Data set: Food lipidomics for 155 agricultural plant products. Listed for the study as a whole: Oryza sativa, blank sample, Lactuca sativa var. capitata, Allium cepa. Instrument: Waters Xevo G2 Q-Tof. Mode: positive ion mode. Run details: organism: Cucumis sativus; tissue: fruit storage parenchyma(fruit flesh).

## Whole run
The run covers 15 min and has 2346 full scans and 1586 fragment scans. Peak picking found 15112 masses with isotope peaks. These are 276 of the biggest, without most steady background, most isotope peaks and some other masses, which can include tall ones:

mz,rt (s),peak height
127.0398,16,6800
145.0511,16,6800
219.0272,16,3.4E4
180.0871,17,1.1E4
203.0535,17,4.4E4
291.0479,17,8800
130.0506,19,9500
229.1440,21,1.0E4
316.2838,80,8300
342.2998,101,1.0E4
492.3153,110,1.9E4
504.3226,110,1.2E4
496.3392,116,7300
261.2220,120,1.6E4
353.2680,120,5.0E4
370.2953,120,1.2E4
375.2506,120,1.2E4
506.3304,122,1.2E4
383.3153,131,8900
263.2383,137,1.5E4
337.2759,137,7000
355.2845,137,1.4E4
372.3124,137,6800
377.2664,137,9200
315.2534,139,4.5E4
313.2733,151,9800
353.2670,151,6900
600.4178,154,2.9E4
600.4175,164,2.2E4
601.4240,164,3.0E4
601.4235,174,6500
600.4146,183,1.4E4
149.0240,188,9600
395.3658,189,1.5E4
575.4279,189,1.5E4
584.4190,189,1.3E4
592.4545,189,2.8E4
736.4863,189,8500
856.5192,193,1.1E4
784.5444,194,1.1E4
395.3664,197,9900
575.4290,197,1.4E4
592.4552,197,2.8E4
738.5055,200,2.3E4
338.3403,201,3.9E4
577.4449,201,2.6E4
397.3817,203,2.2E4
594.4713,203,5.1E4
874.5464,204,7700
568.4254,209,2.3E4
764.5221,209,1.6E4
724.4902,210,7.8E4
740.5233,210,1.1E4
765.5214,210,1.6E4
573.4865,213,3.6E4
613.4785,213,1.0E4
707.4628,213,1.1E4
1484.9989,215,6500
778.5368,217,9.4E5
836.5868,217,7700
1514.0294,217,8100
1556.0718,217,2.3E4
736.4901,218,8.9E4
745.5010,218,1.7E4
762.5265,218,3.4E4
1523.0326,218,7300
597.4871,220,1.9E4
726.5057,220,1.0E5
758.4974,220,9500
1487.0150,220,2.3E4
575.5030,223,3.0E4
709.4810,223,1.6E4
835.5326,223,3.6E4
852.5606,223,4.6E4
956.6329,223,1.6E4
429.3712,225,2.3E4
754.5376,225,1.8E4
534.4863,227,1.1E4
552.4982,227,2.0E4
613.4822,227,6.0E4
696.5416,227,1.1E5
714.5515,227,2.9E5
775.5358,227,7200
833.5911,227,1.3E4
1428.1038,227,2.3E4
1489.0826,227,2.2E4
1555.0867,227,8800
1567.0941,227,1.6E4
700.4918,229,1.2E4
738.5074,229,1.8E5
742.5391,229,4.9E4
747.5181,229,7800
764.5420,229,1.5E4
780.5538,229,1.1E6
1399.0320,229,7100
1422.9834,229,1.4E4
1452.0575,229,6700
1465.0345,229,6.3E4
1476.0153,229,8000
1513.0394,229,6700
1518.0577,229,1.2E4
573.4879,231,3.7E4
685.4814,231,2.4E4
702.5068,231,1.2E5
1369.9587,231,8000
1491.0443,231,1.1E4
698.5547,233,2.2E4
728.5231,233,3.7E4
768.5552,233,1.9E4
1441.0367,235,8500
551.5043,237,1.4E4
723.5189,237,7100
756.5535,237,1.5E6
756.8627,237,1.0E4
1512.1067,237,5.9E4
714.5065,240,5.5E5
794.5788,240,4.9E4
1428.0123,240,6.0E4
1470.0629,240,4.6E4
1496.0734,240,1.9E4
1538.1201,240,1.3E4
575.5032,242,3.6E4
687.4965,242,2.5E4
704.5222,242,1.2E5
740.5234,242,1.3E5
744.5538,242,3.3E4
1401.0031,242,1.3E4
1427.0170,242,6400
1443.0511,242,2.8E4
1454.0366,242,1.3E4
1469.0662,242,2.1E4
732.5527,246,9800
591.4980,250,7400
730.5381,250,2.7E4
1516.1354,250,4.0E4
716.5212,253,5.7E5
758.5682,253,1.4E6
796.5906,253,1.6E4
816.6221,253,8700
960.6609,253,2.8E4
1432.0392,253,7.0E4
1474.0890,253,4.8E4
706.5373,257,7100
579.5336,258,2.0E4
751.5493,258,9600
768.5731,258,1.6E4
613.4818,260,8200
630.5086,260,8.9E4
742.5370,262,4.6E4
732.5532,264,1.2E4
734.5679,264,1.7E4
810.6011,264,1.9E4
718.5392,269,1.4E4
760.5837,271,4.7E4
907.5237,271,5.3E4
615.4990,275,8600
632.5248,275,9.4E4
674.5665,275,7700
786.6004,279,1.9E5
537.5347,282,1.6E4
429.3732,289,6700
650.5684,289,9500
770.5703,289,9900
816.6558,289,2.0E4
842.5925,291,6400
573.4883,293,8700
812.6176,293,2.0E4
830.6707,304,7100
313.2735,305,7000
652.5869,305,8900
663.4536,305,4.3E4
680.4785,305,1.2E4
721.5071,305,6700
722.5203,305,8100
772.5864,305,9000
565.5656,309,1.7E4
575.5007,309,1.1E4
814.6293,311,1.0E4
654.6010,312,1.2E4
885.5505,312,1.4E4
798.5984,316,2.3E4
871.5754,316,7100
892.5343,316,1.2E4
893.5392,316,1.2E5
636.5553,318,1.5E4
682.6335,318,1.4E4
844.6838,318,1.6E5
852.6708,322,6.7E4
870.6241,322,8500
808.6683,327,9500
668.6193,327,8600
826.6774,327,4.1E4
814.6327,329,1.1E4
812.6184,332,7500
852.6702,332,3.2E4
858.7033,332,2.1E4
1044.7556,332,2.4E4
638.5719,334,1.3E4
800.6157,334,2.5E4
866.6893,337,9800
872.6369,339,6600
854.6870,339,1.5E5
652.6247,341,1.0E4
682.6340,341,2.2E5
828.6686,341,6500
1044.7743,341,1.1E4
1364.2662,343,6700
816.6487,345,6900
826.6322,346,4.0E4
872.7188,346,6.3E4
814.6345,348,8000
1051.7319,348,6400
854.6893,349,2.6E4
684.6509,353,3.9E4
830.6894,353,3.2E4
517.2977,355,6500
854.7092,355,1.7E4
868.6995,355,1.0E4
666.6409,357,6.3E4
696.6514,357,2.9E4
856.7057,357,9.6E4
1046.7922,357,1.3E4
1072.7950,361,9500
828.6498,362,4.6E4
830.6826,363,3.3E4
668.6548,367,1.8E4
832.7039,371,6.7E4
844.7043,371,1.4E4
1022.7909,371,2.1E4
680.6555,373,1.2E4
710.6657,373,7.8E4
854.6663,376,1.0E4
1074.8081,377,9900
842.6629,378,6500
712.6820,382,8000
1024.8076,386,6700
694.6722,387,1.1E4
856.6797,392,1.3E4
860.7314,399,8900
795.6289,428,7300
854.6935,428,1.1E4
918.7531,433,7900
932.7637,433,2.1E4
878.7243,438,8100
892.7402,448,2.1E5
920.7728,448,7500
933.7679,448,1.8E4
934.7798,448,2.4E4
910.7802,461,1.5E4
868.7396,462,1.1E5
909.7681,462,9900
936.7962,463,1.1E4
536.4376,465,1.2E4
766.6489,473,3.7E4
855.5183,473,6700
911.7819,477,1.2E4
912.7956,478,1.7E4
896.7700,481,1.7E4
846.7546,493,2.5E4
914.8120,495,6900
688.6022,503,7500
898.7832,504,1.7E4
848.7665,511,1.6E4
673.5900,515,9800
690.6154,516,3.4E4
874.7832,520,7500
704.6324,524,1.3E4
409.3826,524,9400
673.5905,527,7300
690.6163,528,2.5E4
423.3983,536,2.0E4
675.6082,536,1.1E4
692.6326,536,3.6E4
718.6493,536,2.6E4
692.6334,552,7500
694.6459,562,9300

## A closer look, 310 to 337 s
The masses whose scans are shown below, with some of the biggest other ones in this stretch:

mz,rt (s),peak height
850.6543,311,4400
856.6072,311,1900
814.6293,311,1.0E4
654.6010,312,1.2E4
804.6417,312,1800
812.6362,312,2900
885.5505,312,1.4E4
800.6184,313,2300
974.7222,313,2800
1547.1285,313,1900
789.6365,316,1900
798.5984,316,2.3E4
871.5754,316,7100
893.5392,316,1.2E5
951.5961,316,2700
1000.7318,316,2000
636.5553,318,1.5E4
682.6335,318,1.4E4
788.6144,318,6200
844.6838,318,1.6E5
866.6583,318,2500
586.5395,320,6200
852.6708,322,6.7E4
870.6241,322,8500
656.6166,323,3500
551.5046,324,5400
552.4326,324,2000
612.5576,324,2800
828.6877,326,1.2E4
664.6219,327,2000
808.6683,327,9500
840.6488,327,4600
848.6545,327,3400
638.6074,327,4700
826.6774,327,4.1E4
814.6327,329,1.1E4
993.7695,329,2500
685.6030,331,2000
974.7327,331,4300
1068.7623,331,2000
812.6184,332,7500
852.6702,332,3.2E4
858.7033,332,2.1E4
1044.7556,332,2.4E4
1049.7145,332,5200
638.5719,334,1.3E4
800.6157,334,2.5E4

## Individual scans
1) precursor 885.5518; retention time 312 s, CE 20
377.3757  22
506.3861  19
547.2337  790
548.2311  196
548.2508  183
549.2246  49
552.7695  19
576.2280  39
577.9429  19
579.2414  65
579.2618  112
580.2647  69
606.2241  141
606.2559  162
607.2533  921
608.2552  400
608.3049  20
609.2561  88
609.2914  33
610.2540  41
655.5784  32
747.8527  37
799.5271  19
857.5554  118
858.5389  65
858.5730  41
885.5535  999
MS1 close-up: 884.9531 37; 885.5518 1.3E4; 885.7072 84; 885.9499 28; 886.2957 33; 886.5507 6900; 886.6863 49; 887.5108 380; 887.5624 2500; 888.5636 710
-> Ion C55H73N4O6+, likely [M+H]+ of C55H72N4O6; structure open. Confidence 0.87. Likely class: Tetrapyrroles and derivatives.
Peak assignments: 547.2337 = C33H31N4O4+; 548.2508 = C34H34N3O4+; 549.2246 = C35H33O6+; 579.2618 = C34H35N4O5+; 580.2647 = C36H38NO6+; 606.2559 = C36H36N3O6+; 607.2533 = C35H35N4O6+; 857.5554 = C54H73N4O5+ loss of CO; 858.5389 = C54H72N3O6+ loss of HCN; 885.5535 = precursor

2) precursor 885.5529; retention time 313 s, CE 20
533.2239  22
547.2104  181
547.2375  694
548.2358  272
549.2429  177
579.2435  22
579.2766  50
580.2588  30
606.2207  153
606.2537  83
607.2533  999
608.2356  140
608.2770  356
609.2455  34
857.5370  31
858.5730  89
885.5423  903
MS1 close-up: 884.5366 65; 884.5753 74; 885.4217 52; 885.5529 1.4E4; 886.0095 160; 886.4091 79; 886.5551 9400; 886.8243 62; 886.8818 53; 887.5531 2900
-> Ion C55H73N4O6+, likely [M+H]+ of C55H72N4O6; structure open. Confidence 0.84. Likely class: Tetrapyrroles and derivatives. This scan alone may not settle the call.
Peak assignments: 547.2104 = C35H31O6+; 547.2375 = C33H31N4O4+; 579.2766 = C37H39O6+; 606.2537 = C36H36N3O6+; 607.2533 = C35H35N4O6+; 608.2770 = C36H38N3O6+; 885.5423 = precursor

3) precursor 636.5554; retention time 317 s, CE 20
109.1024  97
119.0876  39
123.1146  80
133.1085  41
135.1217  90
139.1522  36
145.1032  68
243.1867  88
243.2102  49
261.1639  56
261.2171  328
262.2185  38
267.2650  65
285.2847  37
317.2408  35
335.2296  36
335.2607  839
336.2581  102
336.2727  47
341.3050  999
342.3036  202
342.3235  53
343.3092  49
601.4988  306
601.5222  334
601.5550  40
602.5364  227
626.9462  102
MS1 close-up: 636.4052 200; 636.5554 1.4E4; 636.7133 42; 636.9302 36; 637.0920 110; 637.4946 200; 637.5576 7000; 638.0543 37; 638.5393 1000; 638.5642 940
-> Ion formula C39H74NO5+; adduct and structure open. Confidence 0.99. Likely class: Glycerolipids.
Peak assignments: 109.1024 = C8H13+; 243.2102 = C18H27+; 261.1639 = C20H21+; 336.2727 = C17H38NO5+; 341.3050 = C21H41O3+; 342.3036 = C20H40NO3+; 601.5222 = C39H69O4+ loss of H2O + NH3

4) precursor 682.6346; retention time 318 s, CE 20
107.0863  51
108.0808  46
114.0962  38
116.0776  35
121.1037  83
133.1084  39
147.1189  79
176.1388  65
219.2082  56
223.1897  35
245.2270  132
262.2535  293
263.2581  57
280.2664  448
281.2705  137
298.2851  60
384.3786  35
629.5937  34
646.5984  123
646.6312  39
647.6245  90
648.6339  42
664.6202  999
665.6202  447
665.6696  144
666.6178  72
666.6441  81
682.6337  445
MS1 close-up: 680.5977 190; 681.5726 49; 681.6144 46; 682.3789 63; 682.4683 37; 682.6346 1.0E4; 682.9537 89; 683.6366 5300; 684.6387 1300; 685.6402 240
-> Ion C42H84NO5+, likely [M+H]+ of C42H83NO5; structure open. Confidence 0.94.
Peak assignments: 107.0863 = C8H11+; 108.0808 = C7H10N+; 245.2270 = C18H29+; 262.2535 = C18H32N+; 280.2664 = C18H34NO+; 664.6202 = C42H82NO4+ loss of H2O; 682.6337 = precursor

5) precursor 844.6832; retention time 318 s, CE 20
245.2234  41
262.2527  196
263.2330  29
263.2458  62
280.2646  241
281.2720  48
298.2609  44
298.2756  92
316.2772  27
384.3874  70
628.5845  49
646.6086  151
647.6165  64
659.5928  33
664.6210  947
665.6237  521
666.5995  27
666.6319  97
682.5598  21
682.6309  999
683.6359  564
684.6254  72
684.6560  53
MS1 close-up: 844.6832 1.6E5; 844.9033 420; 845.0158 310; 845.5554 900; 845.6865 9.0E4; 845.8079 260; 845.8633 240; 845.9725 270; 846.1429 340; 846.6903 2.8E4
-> Ion C48H94NO10+, likely [M+H]+ of C48H93NO10; structure open. Confidence 0.96. Likely class: Sphingolipids.
Peak assignments: 262.2527 = C18H32N+; 280.2646 = C18H34NO+; 298.2756 = C18H36NO2+; 384.3874 = C24H50NO2+; 628.5845 = C38H78NO5+; 646.6086 = C42H80NO3+; 647.6165 = C46H79O+; 664.6210 = C42H82NO4+; 665.6237 = C46H81O2+; 682.6309 = C42H84NO5+; 683.6359 = C46H83O3+; 684.6254 = C45H82NO3+; 684.6560 = C42H86NO5+

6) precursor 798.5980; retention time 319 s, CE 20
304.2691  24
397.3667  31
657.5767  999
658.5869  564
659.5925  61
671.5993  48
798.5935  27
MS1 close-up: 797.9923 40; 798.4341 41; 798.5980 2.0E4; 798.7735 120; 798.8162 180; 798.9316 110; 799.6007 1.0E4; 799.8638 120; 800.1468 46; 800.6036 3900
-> [M+H]+ of PE 40:3, C45H84NO8P (rule-based lipid annotation).
Peak assignments: 658.5869 = C39H81NO4P+; 671.5993 = C44H79O4+; 798.5935 = precursor

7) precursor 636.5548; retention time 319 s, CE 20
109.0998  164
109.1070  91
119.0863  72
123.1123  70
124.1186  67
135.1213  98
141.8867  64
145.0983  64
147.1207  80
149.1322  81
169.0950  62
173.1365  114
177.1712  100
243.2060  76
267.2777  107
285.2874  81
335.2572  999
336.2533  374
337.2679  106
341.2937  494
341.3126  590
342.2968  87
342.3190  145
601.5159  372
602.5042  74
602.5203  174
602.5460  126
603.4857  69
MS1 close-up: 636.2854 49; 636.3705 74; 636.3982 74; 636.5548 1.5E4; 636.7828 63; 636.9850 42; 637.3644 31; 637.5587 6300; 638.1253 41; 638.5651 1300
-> Ion formula C39H74NO5+; adduct and structure open. Confidence 0.90. Likely class: Glycerolipids.
Peak assignments: 109.0998 = C8H13+; 119.0863 = C9H11+; 149.1322 = C11H17+; 335.2572 = C21H35O3+; 336.2533 = C20H34NO3+; 601.5159 = C39H69O4+ loss of H2O + NH3

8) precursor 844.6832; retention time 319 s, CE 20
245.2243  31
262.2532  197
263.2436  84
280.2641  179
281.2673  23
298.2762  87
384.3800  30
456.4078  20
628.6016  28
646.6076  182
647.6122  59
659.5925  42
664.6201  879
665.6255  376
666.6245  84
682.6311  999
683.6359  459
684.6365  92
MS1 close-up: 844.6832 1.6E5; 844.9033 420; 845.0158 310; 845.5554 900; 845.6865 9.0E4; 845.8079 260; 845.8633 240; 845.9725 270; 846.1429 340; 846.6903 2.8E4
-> Ion C48H94NO10+, likely [M+H]+ of C48H93NO10; structure open. Confidence 0.98. Likely class: Sphingolipids.
Peak assignments: 262.2532 = C18H32N+; 280.2641 = C18H34NO+; 298.2762 = C18H36NO2+; 646.6076 = C42H80NO3+; 664.6201 = C42H82NO4+; 682.6311 = C42H84NO5+

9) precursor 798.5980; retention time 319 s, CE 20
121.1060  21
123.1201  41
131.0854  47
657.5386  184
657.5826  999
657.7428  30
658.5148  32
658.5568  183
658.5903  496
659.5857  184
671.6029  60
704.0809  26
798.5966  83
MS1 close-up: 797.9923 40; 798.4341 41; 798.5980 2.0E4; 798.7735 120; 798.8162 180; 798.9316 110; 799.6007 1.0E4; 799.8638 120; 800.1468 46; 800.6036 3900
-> Lipid: PE 40:3 (C45H84NO8P, [M+H]+). Only the total of carbons and double bonds is known.
Peak assignments: 131.0854 = C10H11+; 657.5826 = C43H77O4+; 658.5903 = C39H81NO4P+; 798.5966 = precursor

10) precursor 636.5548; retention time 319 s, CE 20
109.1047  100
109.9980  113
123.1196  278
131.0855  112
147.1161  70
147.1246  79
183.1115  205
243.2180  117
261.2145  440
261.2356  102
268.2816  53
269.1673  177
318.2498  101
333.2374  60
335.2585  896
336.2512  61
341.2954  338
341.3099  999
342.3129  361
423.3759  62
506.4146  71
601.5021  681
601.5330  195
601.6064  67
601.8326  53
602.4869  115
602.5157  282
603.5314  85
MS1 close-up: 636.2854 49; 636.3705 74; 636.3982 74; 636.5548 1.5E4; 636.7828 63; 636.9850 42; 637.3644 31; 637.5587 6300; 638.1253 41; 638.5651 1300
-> Ion formula C39H74NO5+; adduct and structure open. Confidence 0.95. Likely class: Glycerolipids.
Peak assignments: 131.0855 = C10H11+; 147.1161 = C11H15+; 335.2585 = C21H35O3+; 336.2512 = C20H34NO3+; 602.5157 = C38H68NO4+

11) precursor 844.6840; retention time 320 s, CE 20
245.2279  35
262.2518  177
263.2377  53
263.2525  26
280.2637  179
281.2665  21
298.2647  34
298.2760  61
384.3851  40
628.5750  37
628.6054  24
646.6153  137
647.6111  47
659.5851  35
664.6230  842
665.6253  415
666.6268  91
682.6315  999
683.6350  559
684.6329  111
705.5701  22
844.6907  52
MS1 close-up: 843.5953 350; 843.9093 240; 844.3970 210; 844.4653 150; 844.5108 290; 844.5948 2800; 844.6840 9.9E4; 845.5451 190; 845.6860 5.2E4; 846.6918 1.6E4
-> Ion C48H94NO10+, likely [M+H]+ of C48H93NO10; structure open. Confidence 0.97. Likely class: Sphingolipids.
Peak assignments: 262.2518 = C18H32N+; 263.2377 = C18H31O+; 280.2637 = C18H34NO+; 298.2760 = C18H36NO2+; 384.3851 = C24H50NO2+; 646.6153 = C42H80NO3+; 647.6111 = C46H79O+; 664.6230 = C42H82NO4+; 682.6315 = C42H84NO5+; 683.6350 = C46H83O3+; 684.6329 = C45H82NO3+; 844.6907 = precursor

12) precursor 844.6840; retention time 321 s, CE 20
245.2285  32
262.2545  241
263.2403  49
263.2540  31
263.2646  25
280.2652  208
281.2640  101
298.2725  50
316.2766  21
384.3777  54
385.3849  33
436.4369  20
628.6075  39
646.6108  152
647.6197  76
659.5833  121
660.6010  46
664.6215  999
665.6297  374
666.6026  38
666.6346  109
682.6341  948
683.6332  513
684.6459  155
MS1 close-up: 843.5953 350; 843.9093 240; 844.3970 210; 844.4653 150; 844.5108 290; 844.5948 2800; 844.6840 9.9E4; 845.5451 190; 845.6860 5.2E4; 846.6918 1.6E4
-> Ion C48H94NO10+, likely [M+H]+ of C48H93NO10; structure open. Confidence 0.97. Likely class: Sphingolipids.
Peak assignments: 262.2545 = C18H32N+; 280.2652 = C18H34NO+; 298.2725 = C18H36NO2+; 646.6108 = C42H80NO3+; 659.5833 = C39H79O7+; 664.6215 = C42H82NO4+; 682.6341 = C42H84NO5+; 683.6332 = C46H83O3+; 684.6459 = C42H86NO5+

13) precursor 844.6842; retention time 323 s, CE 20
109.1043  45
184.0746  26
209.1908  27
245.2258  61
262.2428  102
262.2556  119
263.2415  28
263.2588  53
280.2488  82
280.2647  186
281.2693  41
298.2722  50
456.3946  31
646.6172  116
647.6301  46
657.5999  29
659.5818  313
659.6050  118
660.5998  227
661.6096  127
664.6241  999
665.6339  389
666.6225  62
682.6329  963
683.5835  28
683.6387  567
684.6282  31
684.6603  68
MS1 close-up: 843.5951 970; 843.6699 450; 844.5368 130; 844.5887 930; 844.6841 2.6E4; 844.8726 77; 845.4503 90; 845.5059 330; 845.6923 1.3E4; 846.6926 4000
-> Ion C48H94NO10+, likely [M+H]+ of C48H93NO10; structure open. Confidence 0.93. Likely class: Sphingolipids.
Peak assignments: 245.2258 = C18H29+; 262.2556 = C18H32N+; 280.2647 = C18H34NO+; 298.2722 = C18H36NO2+; 646.6172 = C42H80NO3+; 647.6301 = C43H83O3+; 659.5818 = C39H79O7+; 661.6096 = C43H81O4+; 664.6241 = C42H82NO4+; 666.6225 = C45H80NO2+; 682.6329 = C42H84NO5+; 683.6387 = C46H83O3+; 684.6603 = C46H86NO2+

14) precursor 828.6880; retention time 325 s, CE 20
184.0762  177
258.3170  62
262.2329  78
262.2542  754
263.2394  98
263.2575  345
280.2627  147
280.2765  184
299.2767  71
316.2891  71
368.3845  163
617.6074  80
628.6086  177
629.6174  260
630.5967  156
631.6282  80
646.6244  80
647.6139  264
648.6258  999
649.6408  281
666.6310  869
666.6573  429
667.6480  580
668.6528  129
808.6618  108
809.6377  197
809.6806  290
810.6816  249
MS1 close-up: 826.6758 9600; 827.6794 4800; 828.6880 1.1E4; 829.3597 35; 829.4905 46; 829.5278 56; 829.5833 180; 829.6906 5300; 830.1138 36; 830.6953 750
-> Likely the lipid HexCer 42:1;O3 (C48H93NO9, [M+H]+). Confidence 0.87.
Peak assignments: 184.0762 = C12H10NO+; 262.2542 = C18H32N+; 263.2394 = C18H31O+; 280.2627 = C18H34NO+; 299.2767 = C22H35+; 617.6074 = C45H77+; 629.6174 = C43H81O2+; 646.6244 = C46H80N+; 647.6139 = C46H79O+; 648.6258 = C42H82NO3+; 666.6573 = C46H84NO+; 810.6816 = C48H92NO8+ loss of H2O

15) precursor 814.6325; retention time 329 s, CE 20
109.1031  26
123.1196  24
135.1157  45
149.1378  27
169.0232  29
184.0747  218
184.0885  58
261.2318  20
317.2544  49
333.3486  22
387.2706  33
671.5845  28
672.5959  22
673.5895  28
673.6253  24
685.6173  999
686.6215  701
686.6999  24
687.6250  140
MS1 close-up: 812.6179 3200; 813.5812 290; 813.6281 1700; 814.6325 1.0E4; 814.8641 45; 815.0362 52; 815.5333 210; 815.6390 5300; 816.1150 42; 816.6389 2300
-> Best ion formula, uncertain: C46H89NO8P+. The call may need more than this one scan. Confidence 0.64.
Peak assignments: 135.1157 = C10H15+; 685.6173 = C45H81O4+; 686.6215 = C41H85NO4P+

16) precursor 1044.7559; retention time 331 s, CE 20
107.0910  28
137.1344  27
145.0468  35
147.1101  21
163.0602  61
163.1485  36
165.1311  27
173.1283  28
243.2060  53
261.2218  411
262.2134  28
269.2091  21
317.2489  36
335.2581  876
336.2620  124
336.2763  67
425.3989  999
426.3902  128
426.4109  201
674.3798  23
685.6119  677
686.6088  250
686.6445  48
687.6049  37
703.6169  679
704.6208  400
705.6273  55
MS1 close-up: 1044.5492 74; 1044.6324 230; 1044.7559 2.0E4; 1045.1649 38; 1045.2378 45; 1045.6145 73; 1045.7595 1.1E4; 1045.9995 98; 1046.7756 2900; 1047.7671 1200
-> Precursor ion composition C57H106NO15+; no structure assigned.
Peak assignments: 163.0602 = C6H11O5+; 261.2218 = C18H29O+; 335.2581 = C21H35O3+; 336.2763 = C17H38NO5+; 425.3989 = C27H53O3+; 426.3902 = C26H52NO3+; 426.4109 = C30H52N+; 685.6119 = C45H81O4+; 686.6088 = C44H80NO4+; 686.6445 = C45H84NO3+; 703.6169 = C45H83O5+; 704.6208 = C44H82NO5+; 705.6273 = C41H85O8+

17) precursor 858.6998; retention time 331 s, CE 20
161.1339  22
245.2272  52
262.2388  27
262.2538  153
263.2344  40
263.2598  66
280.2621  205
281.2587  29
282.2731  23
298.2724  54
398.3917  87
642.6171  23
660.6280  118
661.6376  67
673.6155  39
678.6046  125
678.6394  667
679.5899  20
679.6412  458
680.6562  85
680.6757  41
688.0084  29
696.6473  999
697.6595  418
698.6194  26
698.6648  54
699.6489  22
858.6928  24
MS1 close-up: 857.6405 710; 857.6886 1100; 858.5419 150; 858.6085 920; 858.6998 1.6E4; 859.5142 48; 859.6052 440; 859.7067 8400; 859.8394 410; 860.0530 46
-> Ion C49H96NO10+, likely [M+H]+ of C49H95NO10; structure open. Confidence 0.96. Likely class: Sphingolipids.
Peak assignments: 245.2272 = C18H29+; 262.2538 = C18H32N+; 263.2344 = C18H31O+; 280.2621 = C18H34NO+; 298.2724 = C18H36NO2+; 660.6280 = C43H82NO3+; 678.6046 = C42H80NO5+; 678.6394 = C43H84NO4+; 679.6412 = C47H83O2+; 680.6562 = C43H86NO4+; 680.6757 = C47H86NO+; 696.6473 = C43H86NO5+; 858.6928 = precursor

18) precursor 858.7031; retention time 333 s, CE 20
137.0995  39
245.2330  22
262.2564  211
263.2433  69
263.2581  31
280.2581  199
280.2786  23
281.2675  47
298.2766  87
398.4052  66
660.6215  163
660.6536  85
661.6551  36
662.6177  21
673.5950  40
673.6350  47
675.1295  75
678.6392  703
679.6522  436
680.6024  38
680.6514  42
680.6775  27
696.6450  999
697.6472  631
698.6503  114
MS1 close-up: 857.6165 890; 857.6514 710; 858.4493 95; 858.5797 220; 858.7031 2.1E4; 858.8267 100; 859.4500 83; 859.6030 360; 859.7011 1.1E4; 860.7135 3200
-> Ion C49H96NO10+, likely [M+H]+ of C49H95NO10; structure open. Confidence 0.93. Likely class: Sphingolipids.
Peak assignments: 298.2766 = C18H36NO2+; 673.6350 = C41H85O6+; 678.6392 = C43H84NO4+; 680.6514 = C43H86NO4+; 696.6450 = C43H86NO5+; 697.6472 = C47H85O3+

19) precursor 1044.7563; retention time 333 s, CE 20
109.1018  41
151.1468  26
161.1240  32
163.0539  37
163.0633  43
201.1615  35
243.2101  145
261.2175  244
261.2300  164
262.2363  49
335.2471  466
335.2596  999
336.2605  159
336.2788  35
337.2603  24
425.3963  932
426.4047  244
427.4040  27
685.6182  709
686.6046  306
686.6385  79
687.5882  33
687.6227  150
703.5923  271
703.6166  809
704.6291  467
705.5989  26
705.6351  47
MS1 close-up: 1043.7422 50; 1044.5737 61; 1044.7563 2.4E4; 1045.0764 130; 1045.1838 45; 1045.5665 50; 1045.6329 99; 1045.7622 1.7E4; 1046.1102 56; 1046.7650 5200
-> Precursor ion composition C57H106NO15+; no structure assigned.
Peak assignments: 109.1018 = C8H13+; 243.2101 = C18H27+; 335.2596 = C21H35O3+; 425.3963 = C27H53O3+; 685.6182 = C45H81O4+; 686.6046 = C44H80NO4+; 686.6385 = C45H84NO3+; 687.6227 = C45H83O4+; 703.5923 = C44H79O6+; 703.6166 = C45H83O5+

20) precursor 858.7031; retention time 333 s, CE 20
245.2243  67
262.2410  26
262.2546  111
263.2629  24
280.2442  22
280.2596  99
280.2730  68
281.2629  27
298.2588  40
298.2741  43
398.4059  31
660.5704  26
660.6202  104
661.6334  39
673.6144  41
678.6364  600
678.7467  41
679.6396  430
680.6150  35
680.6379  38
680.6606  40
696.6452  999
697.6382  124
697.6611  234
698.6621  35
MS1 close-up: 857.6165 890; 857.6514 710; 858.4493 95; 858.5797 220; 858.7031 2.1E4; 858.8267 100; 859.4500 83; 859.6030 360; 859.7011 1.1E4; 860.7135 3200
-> Ion C49H96NO10+, likely [M+H]+ of C49H95NO10; structure open. Confidence 0.97.
Peak assignments: 245.2243 = C18H29+; 262.2546 = C18H32N+; 298.2741 = C18H36NO2+; 678.6364 = C43H84NO4+; 679.6396 = C47H83O2+; 680.6606 = C43H86NO4+; 696.6452 = C43H86NO5+; 697.6382 = C43H85O6+

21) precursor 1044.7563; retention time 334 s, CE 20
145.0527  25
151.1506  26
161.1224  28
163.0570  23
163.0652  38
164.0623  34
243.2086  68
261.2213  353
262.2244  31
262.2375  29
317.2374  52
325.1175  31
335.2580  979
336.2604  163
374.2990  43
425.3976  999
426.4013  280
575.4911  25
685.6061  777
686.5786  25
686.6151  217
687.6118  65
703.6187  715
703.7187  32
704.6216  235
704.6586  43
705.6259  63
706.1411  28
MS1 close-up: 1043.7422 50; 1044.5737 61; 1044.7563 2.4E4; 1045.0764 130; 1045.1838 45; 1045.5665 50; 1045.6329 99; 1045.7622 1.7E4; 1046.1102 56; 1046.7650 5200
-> The ion is best explained as C57H106NO15+.
Peak assignments: 243.2086 = C18H27+; 261.2213 = C18H29O+; 335.2580 = C21H35O3+; 425.3976 = C27H53O3+; 685.6061 = C45H81O4+; 686.6151 = C44H80NO4+; 703.6187 = C45H83O5+; 704.6586 = C45H86NO4+

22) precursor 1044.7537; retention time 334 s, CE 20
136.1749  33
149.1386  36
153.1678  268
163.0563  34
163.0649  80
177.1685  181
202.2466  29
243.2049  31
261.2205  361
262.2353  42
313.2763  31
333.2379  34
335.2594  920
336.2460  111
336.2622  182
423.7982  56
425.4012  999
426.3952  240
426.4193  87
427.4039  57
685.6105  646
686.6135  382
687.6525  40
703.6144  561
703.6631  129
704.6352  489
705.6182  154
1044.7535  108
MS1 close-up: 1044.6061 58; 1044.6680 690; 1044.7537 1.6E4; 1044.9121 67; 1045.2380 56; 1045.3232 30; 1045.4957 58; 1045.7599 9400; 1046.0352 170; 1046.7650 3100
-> Formula only (level 4): ion C57H106NO15+; adduct uncertain.
Peak assignments: 261.2205 = C18H29O+; 262.2353 = C14H32NO3+; 335.2594 = C21H35O3+; 425.4012 = C27H53O3+; 426.3952 = C26H52NO3+; 685.6105 = C45H81O4+; 686.6135 = C44H80NO4+; 703.6144 = C41H83O8+; 703.6631 = C46H87O4+; 704.6352 = C41H86NO7+; 1044.7535 = precursor

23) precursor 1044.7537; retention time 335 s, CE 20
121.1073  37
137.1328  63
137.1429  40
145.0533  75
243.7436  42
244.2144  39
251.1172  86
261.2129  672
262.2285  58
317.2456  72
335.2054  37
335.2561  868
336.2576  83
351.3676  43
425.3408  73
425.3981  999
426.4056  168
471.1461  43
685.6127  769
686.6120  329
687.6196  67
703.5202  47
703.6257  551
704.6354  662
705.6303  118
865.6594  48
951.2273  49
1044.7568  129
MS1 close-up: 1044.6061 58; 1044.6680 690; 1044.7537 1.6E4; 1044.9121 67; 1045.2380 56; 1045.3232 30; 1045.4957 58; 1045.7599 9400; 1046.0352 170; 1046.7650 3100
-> Level 4: C57H106NO15+.
Peak assignments: 137.1328 = C10H17+; 317.2456 = C21H33O2+; 335.2561 = C21H35O3+; 425.3408 = C29H45O2+; 425.3981 = C27H53O3+; 685.6127 = C45H81O4+; 686.6120 = C44H80NO4+; 703.6257 = C45H83O5+; 704.6354 = C41H86NO7+; 1044.7568 = precursor

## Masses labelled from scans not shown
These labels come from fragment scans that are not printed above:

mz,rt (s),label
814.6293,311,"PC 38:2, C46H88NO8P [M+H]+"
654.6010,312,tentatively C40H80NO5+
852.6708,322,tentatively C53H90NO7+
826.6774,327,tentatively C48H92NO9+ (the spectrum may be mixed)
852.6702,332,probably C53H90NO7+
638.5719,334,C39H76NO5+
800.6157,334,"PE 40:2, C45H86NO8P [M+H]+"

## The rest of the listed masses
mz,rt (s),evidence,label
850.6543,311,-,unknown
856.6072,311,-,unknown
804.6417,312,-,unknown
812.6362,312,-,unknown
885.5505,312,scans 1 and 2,probably C55H72N4O6 [M+H]+
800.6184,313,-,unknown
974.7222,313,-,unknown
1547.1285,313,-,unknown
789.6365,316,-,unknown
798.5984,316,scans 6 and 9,"PE 40:3, C45H84NO8P [M+H]+"
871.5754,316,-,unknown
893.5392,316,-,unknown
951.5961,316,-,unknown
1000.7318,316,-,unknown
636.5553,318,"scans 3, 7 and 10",C39H74NO5+
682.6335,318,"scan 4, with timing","C42H84NO5+, probably an in-source fragment of the molecule that gives 844.6838 (C48H93NO10)"
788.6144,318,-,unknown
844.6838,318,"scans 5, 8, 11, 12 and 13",probably C48H93NO10 [M+H]+
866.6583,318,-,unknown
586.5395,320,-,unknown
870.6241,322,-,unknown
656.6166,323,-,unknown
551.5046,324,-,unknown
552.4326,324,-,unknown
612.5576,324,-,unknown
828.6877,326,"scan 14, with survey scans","probably an isotope peak of 826.6774, and not the ion that its scan alone suggests"
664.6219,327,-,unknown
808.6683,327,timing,probably [M+H-H2O]+ of the molecule that gives 826.6774 (tentatively C48H91NO9)
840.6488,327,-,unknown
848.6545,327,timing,probably [M+Na]+ of the molecule that gives 826.6774 (tentatively C48H91NO9)
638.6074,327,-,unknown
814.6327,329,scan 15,tentatively C46H89NO8P+
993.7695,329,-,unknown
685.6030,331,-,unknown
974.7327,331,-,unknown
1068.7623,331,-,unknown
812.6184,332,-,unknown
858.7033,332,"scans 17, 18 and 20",probably C49H95NO10 [M+H]+
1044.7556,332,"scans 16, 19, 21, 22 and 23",C57H106NO15+
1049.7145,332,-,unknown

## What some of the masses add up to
- At 318 s, 2 masses probably come from one molecule, C48H93NO10: 844.6838 [M+H]+ and 682.6335 fragment.
- At 327 s, 3 masses probably come from one molecule, C48H91NO9: 826.6774 [M+H]+, 848.6545 [M+Na]+ and 808.6683 [M+H-H2O]+.